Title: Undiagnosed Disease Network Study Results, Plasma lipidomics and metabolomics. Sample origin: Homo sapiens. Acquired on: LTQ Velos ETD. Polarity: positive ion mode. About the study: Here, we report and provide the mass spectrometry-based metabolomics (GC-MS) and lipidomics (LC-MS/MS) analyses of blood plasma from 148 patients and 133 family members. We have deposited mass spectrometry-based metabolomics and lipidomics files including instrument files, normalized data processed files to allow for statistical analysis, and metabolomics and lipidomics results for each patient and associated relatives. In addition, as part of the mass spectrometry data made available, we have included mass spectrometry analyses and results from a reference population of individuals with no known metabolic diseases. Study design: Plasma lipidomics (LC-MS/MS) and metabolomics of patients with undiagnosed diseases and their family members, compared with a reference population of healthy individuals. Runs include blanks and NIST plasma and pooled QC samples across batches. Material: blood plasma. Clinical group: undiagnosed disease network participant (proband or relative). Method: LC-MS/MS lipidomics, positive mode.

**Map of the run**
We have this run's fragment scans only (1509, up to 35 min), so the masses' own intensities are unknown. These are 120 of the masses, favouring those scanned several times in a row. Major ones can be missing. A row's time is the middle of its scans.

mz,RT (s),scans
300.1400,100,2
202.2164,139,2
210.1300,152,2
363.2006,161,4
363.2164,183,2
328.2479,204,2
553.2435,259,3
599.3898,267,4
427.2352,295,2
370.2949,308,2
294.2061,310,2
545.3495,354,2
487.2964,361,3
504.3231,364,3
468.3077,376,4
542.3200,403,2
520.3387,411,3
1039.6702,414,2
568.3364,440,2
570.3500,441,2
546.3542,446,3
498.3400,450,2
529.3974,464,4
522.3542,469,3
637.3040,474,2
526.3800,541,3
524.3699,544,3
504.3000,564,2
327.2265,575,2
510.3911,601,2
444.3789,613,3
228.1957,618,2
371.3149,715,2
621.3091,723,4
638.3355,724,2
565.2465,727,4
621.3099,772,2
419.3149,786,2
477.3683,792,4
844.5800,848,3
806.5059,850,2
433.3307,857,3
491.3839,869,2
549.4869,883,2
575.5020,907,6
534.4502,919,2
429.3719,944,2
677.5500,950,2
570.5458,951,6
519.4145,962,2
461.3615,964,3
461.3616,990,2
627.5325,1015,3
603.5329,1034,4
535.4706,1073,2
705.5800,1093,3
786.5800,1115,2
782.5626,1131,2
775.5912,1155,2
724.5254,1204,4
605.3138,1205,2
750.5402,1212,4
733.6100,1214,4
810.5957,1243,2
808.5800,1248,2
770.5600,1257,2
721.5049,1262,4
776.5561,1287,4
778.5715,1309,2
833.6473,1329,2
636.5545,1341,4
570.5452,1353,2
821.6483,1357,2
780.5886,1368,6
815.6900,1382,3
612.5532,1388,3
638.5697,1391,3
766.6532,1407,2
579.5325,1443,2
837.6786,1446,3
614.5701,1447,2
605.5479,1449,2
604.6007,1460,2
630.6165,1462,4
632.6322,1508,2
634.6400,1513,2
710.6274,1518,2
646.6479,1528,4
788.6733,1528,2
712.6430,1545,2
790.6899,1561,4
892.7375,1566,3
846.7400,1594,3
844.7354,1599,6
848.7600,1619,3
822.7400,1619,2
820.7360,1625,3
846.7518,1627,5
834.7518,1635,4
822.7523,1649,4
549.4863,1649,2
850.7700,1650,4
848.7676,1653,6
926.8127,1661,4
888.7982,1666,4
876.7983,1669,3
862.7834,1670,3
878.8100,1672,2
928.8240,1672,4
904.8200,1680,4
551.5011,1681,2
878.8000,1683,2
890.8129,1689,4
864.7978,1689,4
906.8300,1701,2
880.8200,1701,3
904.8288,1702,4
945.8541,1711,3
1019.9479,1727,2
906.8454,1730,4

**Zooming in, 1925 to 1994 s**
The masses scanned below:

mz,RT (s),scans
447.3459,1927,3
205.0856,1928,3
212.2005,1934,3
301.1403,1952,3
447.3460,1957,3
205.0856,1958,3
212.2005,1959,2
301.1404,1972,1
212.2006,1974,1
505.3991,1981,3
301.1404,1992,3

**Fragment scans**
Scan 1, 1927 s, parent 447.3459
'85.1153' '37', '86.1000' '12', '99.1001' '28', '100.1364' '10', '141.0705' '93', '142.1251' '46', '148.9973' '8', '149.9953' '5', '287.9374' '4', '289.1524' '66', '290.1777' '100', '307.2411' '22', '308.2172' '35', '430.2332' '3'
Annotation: Ion formula probably C28H47O4+. This scan alone may not settle the call. Some main peaks are unassigned, so the spectrum may be mixed.

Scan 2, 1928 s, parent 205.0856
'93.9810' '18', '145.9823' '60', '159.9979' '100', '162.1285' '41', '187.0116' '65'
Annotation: Ion formula probably C12H13O3+. This scan alone may not settle the call.

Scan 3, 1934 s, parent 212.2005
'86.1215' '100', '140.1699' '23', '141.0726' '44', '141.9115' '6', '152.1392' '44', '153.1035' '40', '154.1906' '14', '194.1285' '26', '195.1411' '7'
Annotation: Ion formula probably C13H26NO+. This scan alone may not settle the call. Some main peaks are unassigned, so the spectrum may be mixed.

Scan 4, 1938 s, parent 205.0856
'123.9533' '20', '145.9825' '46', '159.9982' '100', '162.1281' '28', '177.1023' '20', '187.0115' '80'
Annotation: Ion formula probably C12H13O3+. This scan alone may not settle the call.

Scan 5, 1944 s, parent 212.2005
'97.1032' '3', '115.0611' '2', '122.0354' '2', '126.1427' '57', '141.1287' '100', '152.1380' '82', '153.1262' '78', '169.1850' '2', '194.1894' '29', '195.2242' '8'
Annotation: Ion formula probably C13H26NO+. This scan alone may not settle the call.

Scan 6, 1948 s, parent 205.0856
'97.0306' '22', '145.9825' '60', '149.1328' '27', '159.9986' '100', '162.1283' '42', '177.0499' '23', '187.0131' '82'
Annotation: Ion formula probably C12H13O3+. This scan alone may not settle the call.

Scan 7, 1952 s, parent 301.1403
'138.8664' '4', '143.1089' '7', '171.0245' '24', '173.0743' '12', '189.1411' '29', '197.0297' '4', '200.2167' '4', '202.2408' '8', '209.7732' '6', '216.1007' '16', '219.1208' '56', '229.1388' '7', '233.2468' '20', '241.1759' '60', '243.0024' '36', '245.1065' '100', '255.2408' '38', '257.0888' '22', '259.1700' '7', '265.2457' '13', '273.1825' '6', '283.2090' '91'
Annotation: Ion formula probably C16H22NaO4+. This scan alone may not settle the call.

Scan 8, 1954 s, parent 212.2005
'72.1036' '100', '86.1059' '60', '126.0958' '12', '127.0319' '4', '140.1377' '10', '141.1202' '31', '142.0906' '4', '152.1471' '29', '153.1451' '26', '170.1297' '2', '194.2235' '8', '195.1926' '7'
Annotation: Ion formula probably C13H26NO+. This scan alone may not settle the call. Some main peaks are unassigned, so the spectrum may be mixed.

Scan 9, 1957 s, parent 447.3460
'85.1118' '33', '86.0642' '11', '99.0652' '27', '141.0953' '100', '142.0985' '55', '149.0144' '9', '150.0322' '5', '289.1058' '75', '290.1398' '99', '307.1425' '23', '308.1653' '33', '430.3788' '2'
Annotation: Ion formula probably C28H47O4+. This scan alone may not settle the call. Some main peaks are unassigned, so the spectrum may be mixed.

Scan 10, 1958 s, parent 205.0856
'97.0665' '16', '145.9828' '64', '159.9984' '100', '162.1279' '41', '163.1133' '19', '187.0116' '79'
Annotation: Ion formula probably C12H13O3+. This scan alone may not settle the call.

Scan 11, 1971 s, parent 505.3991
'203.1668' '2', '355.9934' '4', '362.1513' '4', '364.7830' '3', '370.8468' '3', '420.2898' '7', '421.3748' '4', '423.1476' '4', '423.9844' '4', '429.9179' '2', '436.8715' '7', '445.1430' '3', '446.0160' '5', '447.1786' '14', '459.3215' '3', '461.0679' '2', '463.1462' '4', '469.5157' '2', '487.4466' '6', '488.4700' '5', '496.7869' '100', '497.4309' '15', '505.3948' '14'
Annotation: Ion formula probably C30H53N2O4+. This scan alone may not settle the call. Some main peaks are unassigned, so the spectrum may be mixed.

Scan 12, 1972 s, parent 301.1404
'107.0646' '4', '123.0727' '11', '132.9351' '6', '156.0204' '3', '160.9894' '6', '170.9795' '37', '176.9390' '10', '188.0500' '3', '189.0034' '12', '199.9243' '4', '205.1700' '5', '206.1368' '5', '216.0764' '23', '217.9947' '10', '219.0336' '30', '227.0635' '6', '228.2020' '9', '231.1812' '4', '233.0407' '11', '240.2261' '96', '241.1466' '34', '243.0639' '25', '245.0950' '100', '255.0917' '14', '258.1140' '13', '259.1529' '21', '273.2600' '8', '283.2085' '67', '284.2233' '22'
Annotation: Ion formula probably C16H22NaO4+.

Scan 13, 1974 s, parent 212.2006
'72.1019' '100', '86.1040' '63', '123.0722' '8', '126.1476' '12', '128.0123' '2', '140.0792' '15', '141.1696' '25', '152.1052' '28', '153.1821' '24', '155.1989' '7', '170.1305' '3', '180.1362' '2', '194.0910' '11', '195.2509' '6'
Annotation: Ion formula probably C13H26NO+. This scan alone may not settle the call. Some main peaks are unassigned, so the spectrum may be mixed.

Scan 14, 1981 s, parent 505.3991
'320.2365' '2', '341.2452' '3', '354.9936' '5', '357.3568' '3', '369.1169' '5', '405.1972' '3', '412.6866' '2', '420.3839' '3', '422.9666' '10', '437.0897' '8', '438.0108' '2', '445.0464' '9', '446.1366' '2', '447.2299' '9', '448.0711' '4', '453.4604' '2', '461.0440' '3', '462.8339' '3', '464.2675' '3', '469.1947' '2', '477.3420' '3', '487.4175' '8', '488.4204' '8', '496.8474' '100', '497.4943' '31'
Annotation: Ion formula probably C30H53N2O4+. This scan alone may not settle the call. Some main peaks are unassigned, so the spectrum may be mixed.

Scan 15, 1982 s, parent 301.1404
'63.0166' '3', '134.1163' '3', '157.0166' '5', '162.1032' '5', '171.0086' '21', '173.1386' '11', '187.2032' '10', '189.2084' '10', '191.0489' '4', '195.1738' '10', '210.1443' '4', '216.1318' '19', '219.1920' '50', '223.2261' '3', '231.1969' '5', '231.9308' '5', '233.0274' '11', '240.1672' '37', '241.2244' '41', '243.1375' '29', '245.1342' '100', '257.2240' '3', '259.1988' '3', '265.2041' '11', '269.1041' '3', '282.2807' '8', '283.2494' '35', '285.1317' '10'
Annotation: Ion formula probably C16H22NaO4+. This scan alone may not settle the call.

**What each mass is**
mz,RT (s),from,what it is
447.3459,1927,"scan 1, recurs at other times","tentatively C28H47O4+ (the spectrum may be mixed) (perhaps background, or a peak's tail)"
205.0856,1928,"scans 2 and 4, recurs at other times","tentatively C12H13O3+ (perhaps background, or a peak's tail)"
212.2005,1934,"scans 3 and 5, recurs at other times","tentatively C13H26NO+ (the spectrum may be mixed) (perhaps background, or a peak's tail)"
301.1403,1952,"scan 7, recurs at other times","tentatively C16H22NaO4+ (perhaps background, or a peak's tail)"
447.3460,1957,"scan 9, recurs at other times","tentatively C28H47O4+ (the spectrum may be mixed) (perhaps background, or a peak's tail)"
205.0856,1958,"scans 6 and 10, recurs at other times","tentatively C12H13O3+ (perhaps background, or a peak's tail)"
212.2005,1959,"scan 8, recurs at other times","tentatively C13H26NO+ (the spectrum may be mixed) (perhaps background, or a peak's tail)"
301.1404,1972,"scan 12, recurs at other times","tentatively C16H22NaO4+ (perhaps background, or a peak's tail)"
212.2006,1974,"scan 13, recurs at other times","tentatively C13H26NO+ (the spectrum may be mixed) (perhaps background, or a peak's tail)"
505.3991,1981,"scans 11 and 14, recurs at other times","tentatively C30H53N2O4+ (the spectrum may be mixed) (perhaps background, or a peak's tail)"
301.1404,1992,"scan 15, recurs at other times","tentatively C16H22NaO4+ (perhaps background, or a peak's tail)"